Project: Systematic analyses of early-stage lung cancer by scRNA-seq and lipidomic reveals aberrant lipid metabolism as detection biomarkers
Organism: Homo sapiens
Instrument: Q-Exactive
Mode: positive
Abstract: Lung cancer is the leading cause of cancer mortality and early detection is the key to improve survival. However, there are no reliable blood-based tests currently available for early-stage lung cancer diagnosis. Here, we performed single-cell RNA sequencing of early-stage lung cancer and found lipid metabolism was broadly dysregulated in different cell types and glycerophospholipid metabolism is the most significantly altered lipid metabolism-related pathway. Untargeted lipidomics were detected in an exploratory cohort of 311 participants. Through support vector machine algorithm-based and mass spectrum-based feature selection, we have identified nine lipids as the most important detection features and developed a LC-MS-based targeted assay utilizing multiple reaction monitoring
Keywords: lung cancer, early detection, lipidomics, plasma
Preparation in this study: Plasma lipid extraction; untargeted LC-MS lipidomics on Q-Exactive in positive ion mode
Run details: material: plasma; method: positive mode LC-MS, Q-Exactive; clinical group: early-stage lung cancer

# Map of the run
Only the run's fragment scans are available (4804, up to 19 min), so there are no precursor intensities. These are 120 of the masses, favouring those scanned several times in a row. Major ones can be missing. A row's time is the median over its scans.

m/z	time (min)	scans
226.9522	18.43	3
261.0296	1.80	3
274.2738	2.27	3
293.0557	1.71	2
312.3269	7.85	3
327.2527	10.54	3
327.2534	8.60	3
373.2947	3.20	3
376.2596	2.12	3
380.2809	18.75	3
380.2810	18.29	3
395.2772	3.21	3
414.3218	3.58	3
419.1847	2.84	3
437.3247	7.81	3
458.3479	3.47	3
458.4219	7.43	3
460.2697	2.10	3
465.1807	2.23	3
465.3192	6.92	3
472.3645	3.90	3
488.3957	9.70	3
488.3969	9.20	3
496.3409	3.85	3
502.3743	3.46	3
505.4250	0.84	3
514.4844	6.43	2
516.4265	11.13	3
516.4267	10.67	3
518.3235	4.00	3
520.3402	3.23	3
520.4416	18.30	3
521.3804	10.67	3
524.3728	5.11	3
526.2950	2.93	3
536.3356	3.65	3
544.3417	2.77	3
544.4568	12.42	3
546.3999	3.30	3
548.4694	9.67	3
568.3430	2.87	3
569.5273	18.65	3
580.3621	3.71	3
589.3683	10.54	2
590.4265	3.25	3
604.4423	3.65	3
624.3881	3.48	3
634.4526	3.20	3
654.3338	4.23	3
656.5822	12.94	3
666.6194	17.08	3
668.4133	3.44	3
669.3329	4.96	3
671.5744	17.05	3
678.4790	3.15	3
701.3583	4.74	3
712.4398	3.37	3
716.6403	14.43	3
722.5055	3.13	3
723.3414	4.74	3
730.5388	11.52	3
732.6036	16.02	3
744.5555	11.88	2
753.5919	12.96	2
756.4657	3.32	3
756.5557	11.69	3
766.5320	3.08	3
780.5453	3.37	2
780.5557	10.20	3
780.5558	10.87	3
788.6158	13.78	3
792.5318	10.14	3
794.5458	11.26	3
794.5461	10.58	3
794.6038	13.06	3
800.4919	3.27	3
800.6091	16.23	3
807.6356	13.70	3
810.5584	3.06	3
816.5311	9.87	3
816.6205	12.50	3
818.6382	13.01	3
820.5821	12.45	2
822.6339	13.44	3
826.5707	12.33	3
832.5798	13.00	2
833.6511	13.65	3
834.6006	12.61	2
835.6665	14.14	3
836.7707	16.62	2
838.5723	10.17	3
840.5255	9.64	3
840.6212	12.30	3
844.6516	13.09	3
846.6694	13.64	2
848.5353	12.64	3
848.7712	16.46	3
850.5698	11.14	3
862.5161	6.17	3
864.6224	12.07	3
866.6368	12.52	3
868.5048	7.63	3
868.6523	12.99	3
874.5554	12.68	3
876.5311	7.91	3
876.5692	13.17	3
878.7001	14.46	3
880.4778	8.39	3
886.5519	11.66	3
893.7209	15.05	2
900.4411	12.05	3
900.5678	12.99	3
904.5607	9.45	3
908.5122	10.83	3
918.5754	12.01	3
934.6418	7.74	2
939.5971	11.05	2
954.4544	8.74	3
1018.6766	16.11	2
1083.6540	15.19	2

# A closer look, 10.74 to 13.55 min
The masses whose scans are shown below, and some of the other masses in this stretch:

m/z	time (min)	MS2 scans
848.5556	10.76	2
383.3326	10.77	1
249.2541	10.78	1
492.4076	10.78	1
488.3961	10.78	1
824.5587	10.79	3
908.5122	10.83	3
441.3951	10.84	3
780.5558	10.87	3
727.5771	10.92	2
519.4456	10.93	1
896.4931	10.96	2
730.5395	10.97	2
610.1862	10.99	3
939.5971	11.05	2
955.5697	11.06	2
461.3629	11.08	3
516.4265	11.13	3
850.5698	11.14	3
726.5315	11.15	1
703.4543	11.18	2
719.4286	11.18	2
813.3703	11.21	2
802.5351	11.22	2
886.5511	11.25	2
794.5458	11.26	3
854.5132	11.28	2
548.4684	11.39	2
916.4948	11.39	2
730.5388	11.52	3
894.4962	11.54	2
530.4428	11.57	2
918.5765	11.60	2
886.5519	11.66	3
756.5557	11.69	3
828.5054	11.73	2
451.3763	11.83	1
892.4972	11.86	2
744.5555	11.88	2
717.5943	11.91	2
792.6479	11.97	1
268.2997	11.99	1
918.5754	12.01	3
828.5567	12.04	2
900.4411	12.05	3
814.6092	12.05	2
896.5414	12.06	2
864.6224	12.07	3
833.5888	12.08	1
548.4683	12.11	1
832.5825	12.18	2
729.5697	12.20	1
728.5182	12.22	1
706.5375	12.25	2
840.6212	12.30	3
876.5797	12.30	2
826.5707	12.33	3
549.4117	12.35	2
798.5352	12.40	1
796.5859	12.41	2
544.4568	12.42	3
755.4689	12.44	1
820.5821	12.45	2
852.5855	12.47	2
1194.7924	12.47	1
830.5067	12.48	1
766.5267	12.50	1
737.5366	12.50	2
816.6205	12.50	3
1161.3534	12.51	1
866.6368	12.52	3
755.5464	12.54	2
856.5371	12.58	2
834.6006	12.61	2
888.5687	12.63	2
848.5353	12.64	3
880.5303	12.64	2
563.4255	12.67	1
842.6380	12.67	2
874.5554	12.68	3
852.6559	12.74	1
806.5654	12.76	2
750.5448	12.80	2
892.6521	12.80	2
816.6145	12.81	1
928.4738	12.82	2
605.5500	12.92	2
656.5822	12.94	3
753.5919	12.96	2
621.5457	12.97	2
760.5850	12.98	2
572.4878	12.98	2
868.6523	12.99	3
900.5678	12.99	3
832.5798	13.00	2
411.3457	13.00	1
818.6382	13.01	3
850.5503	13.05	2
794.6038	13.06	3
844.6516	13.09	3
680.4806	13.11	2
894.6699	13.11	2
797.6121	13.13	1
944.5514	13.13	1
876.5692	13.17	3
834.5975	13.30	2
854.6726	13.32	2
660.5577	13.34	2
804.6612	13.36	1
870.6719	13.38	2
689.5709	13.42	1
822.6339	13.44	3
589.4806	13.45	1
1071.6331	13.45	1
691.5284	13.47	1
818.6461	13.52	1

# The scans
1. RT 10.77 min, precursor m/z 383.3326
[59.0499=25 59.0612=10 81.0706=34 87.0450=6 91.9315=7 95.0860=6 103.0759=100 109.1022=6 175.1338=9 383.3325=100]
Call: Best ion formula, uncertain: C27H43O+. This spectrum alone may not be enough to confirm it.

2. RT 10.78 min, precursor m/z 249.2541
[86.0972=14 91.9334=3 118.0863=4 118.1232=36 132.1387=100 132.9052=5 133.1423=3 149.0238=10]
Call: Fragments with one fitting formula: 132.1387 C7H18NO+, 118.1232 C6H16NO+.

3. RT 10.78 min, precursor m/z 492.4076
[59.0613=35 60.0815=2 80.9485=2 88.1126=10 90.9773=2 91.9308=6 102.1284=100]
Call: Best ion formula, uncertain: C30H54NO4+.
Peak assignments: m/z 88.1126 C5H14N+ | m/z 102.1284 C6H16N+

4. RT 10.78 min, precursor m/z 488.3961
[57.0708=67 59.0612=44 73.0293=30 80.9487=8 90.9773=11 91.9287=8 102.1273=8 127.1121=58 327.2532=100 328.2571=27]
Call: Best ion formula, uncertain: C27H54NO6+.
Peak assignments: m/z 57.0708 C4H9+ | m/z 73.0293 C3H5O2+ | m/z 127.1121 C8H15O+ | m/z 327.2532 C19H35O4+

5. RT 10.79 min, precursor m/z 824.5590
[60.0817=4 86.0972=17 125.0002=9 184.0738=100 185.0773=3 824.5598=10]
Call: Tentatively the lipid PC 36:2 (C44H84NO8P, [M+K]+). Another ion of the same compound would help confirm this.
Peak assignments: m/z 86.0972 C5H12N+ | m/z 824.5598 C44H84KNO8P+ precursor

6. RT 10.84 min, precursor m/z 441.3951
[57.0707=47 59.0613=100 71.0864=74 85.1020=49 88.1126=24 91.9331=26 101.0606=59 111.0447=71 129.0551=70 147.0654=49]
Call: Likely formula C27H52O4 ([M+H]+, ion C27H53O4+). Likely class: Fatty Acyls.
Chance of each structure for C27H52O4 [M+H]+: 0.14 CCCCCCCCCCCCCOC(=O)CCCCC(=O)OCCCCCCCC (in silico) | 0.86 not listed
Peak assignments: m/z 57.0707 C4H9+ | m/z 71.0864 C5H11+ | m/z 85.1020 C6H13+ | m/z 101.0606 C5H9O2+ | m/z 111.0447 C6H7O2+ | m/z 129.0551 C6H9O3+ | m/z 147.0654 C6H11O4+

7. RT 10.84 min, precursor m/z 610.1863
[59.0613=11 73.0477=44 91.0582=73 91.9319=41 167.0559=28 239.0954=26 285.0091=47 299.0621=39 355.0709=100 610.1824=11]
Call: Reads as siloxane background ion.

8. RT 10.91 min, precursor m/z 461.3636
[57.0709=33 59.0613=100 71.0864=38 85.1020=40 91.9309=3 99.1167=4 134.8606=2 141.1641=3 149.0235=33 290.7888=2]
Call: Composition C29H49O4+; not identified further. Likely class: Benzene and substituted derivatives.
Peak assignments: m/z 57.0709 C4H9+ | m/z 71.0864 C5H11+ | m/z 85.1020 C6H13+ | m/z 99.1167 C7H15+ | m/z 149.0235 C8H5O3+

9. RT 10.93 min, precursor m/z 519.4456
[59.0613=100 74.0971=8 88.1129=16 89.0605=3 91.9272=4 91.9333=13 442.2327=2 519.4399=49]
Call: Fragments with one fitting formula: 88.1129 C5H14N+, 74.0971 C4H12N+, 59.0613 C2H7N2+.

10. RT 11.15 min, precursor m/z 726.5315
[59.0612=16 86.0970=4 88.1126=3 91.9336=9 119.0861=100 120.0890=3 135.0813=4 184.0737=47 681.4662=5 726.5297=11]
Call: Fragments with one fitting formula: 119.0861 C9H11+, 59.0612 C2H7N2+.

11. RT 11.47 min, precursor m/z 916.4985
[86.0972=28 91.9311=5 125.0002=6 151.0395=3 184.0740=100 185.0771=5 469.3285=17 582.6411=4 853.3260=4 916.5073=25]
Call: Best ion formula, uncertain: C48H78KNO11P+. What was isolated is the M+2 isotope of that ion.

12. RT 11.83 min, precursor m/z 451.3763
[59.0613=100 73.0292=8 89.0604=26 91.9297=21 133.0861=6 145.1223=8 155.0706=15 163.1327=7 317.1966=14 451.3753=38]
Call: Fragments with one fitting formula: 163.1327 C8H19O3+, 89.0604 C4H9O2+, 73.0292 C3H5O2+, 59.0613 C2H7N2+. Possible markers: 89.0604 (polyethylene glycol unit).

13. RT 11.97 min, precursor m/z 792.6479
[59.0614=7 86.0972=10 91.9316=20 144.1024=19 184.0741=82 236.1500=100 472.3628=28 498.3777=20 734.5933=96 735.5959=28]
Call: Fragments with one fitting formula: 86.0972 C5H12N+, 59.0614 C2H7N2+.

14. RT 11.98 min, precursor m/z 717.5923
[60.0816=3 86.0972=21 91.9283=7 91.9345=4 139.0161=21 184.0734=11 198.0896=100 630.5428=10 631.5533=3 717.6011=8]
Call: Likely formula C40H82N2O6P ([M]+, ion C40H82N2O6P+).
Peak assignments: m/z 86.0972 C5H12N+ | m/z 139.0161 C3H8O4P+ | m/z 184.0734 C5H15NO4P+ | m/z 198.0896 C6H17NO4P+ | m/z 717.6011 C40H82N2O6P+ precursor

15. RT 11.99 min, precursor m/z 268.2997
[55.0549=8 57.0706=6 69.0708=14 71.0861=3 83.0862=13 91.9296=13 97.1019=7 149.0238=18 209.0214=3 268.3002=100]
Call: Composition C18H38N+; not identified further.
Peak assignments: m/z 55.0549 C4H7+ | m/z 57.0706 C4H9+ | m/z 69.0708 C5H9+ | m/z 71.0861 C5H11+ | m/z 83.0862 C6H11+ | m/z 97.1019 C7H13+ | m/z 268.3002 C18H38N+ precursor

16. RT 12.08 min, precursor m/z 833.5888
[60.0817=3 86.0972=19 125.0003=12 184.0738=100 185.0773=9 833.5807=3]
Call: Probably PC 40:7, C48H82NO8P, as [M+H]+. What was isolated is the M+1 isotope of that ion.

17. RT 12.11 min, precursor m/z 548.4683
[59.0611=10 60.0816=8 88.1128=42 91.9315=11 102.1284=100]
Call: Fragments with one fitting formula: 102.1284 C6H16N+, 88.1128 C5H14N+, 60.0816 C3H10N+, 59.0611 C2H7N2+.

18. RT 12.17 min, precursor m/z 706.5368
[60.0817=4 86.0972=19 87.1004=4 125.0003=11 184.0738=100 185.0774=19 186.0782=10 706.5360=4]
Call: Lipid: PC 30:0 (C38H76NO8P, [M+H]+). Only the total of carbons and double bonds is known.
Peak assignments: m/z 86.0972 C5H12N+ | m/z 125.0003 C2H6O4P+ | m/z 184.0738 C5H15NO4P+ | m/z 706.5360 C38H77NO8P+ precursor

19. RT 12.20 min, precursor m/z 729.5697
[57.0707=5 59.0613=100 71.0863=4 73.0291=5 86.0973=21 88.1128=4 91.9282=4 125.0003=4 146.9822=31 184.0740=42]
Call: Fragments with one fitting formula: 86.0973 C5H12N+, 59.0613 C2H7N2+, 57.0707 C4H9+.

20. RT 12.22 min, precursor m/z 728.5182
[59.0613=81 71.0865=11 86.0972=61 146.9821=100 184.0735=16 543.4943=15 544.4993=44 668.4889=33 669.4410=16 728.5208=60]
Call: Elutes with scan 18, and together they fit one molecule, C38H76NO8P, as [M+H]+ there and [M+Na]+ here. The ion is then C38H76NNaO8P+.
Peak assignments: m/z 71.0865 C5H11+ | m/z 86.0972 C5H12N+ | m/z 146.9821 C2H5NaO4P+ | m/z 543.4943 C33H68O3P+ | m/z 728.5208 C38H76NNaO8P+ precursor

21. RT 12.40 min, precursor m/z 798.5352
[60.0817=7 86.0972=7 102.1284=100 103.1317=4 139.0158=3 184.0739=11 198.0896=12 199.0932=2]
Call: Fragments with one fitting formula: 102.1284 C6H16N+, 86.0972 C5H12N+, 60.0817 C3H10N+.

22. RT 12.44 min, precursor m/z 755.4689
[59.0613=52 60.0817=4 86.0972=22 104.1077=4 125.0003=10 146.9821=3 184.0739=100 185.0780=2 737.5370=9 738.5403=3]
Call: Fragments with one fitting formula: 86.0972 C5H12N+, 59.0613 C2H7N2+.

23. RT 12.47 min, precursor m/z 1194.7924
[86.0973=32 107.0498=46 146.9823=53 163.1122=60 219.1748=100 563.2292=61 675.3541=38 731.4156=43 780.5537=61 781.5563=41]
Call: Fragments with one fitting formula: 86.0973 C5H12N+.

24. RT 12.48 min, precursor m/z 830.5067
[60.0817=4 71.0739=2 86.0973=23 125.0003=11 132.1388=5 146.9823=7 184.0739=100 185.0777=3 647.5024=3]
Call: Fragments with one fitting formula: 132.1388 C7H18NO+, 86.0973 C5H12N+.

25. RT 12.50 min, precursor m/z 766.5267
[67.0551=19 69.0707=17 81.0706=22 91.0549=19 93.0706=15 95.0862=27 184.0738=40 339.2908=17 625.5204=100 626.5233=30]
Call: Fragments with one fitting formula: 95.0862 C7H11+, 93.0706 C7H9+, 91.0549 C7H7+, 81.0706 C6H9+, 69.0707 C5H9+, 67.0551 C5H7+. Possible markers: 91.0549 (benzyl or tropylium).

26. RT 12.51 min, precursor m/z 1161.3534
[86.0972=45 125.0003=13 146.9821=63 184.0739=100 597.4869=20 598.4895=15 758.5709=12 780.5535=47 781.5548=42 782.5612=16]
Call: Fragments with one fitting formula: 86.0972 C5H12N+.

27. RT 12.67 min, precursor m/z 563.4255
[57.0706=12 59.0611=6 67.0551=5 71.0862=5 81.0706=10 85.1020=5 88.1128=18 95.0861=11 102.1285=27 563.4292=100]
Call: Best ion formula, uncertain: C32H60NaO6+. Another ion of the same compound would help confirm this.

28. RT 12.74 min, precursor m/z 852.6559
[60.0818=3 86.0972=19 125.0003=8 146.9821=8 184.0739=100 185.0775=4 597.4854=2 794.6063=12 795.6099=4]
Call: Best ion formula, uncertain: C49H91NO8P+.
Peak assignments: m/z 86.0972 C5H12N+ | m/z 125.0003 C2H6O4P+ | m/z 184.0739 C5H15NO4P+ | m/z 794.6063 C46H85NO7P+ loss of C3H6O

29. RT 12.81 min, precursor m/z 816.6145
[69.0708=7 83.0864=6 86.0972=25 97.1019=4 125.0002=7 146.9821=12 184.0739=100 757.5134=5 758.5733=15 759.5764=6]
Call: Fragments with one fitting formula: 86.0972 C5H12N+, 83.0864 C6H11+, 69.0708 C5H9+.

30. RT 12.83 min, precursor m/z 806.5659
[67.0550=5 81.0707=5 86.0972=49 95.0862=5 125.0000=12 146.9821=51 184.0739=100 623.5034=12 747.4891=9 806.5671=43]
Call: Best ion formula, uncertain: C44H82NNaO8P+.
Peak assignments: m/z 67.0550 C5H7+ | m/z 81.0707 C6H9+ | m/z 86.0972 C5H12N+ | m/z 95.0862 C7H11+ | m/z 146.9821 C2H5NaO4P+ | m/z 806.5671 C44H82NNaO8P+ precursor

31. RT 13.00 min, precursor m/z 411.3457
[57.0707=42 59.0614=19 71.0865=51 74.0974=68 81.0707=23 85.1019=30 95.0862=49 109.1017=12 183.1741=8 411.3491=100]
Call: Composition C25H47O4+; not identified further. Likely class: Glycerolipids.
Peak assignments: m/z 57.0707 C4H9+ | m/z 71.0865 C5H11+ | m/z 81.0707 C6H9+ | m/z 85.1019 C6H13+ | m/z 95.0862 C7H11+ | m/z 109.1017 C8H13+ | m/z 183.1741 C12H23O+ | m/z 411.3491 C25H47O4+ precursor

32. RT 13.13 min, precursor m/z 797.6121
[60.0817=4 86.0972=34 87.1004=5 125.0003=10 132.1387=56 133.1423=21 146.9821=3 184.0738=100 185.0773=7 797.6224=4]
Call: Fragments with one fitting formula: 132.1387 C7H18NO+, 86.0972 C5H12N+.

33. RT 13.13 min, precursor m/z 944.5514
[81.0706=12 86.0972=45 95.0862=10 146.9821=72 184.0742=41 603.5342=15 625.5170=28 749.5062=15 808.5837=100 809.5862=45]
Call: Fragments with one fitting formula: 95.0862 C7H11+, 86.0972 C5H12N+, 81.0706 C6H9+.

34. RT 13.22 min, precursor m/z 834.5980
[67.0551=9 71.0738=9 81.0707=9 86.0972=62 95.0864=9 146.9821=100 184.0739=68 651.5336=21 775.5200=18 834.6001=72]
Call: Likely formula C46H86NO8P ([M+Na]+, ion C46H86NNaO8P+). Likely class: Glycerophospholipids.
Peak assignments: m/z 67.0551 C5H7+ | m/z 81.0707 C6H9+ | m/z 86.0972 C5H12N+ | m/z 95.0864 C7H11+ | m/z 146.9821 C2H5NaO4P+ | m/z 834.6001 C46H86NNaO8P+ precursor

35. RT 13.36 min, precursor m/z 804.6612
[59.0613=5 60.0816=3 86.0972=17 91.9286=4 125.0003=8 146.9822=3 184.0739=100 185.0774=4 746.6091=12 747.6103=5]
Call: Fragments with one fitting formula: 86.0972 C5H12N+, 59.0613 C2H7N2+.

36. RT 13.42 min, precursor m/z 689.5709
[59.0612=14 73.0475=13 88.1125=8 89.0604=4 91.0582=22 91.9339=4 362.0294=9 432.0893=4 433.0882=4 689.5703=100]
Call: Fragments with one fitting formula: 89.0604 C4H9O2+, 88.1125 C5H14N+, 59.0612 C2H7N2+. Possible markers: 89.0604 (polyethylene glycol unit).

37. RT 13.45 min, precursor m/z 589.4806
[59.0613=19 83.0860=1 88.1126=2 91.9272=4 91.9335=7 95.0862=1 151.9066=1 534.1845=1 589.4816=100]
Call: Composition C35H66NaO5+; not identified further. Another ion of the same compound would help confirm this.

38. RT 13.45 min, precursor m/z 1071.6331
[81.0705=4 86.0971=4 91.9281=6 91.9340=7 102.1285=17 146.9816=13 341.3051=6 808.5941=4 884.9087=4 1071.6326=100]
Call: Fragments with one fitting formula: 102.1285 C6H16N+, 86.0971 C5H12N+, 81.0705 C6H9+.

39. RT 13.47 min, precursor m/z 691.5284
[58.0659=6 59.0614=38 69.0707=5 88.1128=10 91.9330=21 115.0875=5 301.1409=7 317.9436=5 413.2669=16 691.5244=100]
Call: Fragments with one fitting formula: 115.0875 C5H11N2O+, 88.1128 C5H14N+, 69.0707 C5H9+, 59.0614 C2H7N2+, 58.0659 C3H8N+.

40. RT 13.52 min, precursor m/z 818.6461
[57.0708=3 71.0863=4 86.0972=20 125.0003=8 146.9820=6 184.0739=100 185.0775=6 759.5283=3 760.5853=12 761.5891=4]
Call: Best ion formula, uncertain: C47H90NNaO6P+. Another ion of the same compound would help confirm this.
Peak assignments: m/z 71.0863 C5H11+ | m/z 86.0972 C5H12N+ | m/z 146.9820 C2H5NaO4P+

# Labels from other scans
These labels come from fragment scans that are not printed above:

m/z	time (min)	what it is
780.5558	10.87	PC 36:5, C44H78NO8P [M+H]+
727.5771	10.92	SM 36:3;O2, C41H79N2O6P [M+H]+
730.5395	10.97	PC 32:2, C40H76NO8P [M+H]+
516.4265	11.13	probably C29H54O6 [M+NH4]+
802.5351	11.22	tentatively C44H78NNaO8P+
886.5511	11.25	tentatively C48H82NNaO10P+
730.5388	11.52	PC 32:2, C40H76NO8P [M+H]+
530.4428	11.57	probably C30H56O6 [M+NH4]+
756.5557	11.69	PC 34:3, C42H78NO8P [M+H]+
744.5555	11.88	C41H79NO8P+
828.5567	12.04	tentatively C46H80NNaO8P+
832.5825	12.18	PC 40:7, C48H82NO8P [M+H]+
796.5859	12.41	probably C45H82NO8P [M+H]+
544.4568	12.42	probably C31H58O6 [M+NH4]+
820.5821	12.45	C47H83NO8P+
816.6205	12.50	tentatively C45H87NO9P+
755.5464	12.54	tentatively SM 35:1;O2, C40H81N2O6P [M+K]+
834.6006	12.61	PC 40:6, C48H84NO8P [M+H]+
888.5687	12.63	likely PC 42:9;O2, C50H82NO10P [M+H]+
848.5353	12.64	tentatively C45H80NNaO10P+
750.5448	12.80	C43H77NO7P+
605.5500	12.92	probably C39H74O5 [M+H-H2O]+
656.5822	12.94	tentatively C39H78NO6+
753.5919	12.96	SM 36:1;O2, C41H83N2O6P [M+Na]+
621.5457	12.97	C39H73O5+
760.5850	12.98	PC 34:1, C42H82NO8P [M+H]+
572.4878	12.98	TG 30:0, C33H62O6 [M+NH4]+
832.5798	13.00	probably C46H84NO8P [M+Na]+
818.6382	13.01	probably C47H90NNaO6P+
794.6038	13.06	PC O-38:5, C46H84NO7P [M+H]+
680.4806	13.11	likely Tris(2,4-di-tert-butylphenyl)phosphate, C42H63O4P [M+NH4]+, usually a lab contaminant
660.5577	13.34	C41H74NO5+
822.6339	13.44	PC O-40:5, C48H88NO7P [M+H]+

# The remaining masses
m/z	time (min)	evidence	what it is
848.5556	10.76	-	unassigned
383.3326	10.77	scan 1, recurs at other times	tentatively C27H43O+ (perhaps background, or a peak's tail)
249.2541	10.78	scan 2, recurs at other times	unassigned (perhaps background, or a peak's tail)
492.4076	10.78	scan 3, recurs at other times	tentatively C30H54NO4+ (perhaps background, or a peak's tail)
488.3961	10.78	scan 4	tentatively C27H54NO6+
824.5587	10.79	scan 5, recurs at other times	tentatively PC 36:2, C44H84NO8P [M+K]+ (perhaps background, or a peak's tail)
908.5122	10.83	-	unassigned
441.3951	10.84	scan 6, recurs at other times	probably C27H52O4 [M+H]+ (perhaps background, or a peak's tail)
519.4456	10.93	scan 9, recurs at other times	unassigned (perhaps background, or a peak's tail)
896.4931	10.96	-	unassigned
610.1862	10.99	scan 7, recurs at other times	probably a siloxane background ion (perhaps background, or a peak's tail)
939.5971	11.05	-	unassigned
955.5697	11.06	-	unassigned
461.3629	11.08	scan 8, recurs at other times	C29H49O4+ (perhaps background, or a peak's tail)
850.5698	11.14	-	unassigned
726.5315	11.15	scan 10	unassigned
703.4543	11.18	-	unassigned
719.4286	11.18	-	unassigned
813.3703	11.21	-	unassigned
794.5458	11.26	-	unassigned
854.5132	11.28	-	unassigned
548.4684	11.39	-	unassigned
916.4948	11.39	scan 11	perhaps an isotope peak of C48H78KNO11P+
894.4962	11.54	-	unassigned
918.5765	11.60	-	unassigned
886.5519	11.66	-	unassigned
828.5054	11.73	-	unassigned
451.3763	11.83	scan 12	unassigned
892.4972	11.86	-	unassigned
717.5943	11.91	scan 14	probably C40H82N2O6P [M]+
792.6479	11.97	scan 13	unassigned
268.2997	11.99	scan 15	C18H38N+
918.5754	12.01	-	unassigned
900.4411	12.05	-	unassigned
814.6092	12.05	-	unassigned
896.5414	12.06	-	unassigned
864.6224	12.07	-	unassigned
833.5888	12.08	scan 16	perhaps an isotope peak of C48H83NO8P+
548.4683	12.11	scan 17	unassigned
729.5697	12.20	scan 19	unassigned
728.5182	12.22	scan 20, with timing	probably [M+Na]+ of the molecule that gives 706.5375 (PC 30:0)
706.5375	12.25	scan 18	PC 30:0, C38H76NO8P [M+H]+
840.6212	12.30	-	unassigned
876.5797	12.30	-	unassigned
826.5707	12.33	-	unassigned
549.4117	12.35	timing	probably [M+Na]+ of the molecule that gives 544.4568 (C31H58O6)
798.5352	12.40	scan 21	unassigned
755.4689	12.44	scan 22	unassigned
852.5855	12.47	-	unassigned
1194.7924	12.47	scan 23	unassigned
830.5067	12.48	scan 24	unassigned
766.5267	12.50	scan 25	unassigned
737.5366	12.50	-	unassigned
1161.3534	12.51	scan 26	unassigned
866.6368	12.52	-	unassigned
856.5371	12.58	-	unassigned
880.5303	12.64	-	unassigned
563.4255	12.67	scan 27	tentatively C32H60NaO6+
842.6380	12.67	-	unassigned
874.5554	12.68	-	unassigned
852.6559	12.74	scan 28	tentatively C49H91NO8P+
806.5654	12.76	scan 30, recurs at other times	tentatively C44H82NNaO8P+ (perhaps background, or a peak's tail)
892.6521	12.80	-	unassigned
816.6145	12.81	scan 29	unassigned
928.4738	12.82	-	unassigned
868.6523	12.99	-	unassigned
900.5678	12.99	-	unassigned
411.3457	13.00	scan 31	C25H47O4+
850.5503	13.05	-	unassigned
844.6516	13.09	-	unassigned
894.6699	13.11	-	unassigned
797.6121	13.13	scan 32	unassigned
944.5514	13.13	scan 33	unassigned
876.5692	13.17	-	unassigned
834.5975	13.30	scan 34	probably C46H86NO8P [M+Na]+
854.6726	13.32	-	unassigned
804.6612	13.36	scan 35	unassigned
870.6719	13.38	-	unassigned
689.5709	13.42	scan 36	unassigned
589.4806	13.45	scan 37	probably C35H66NaO5+
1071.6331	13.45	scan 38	unassigned
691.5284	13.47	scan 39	unassigned
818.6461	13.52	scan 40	tentatively C47H90NNaO6P+

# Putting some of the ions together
- At 12.25 min, 2 masses probably come from one molecule, PC 30:0 (C38H76NO8P): 706.5375 [M+H]+ and 728.5182 [M+Na]+.
- At 12.42 min, 2 masses probably come from one molecule, C31H58O6: 544.4568 [M+NH4]+ and 549.4117 [M+Na]+.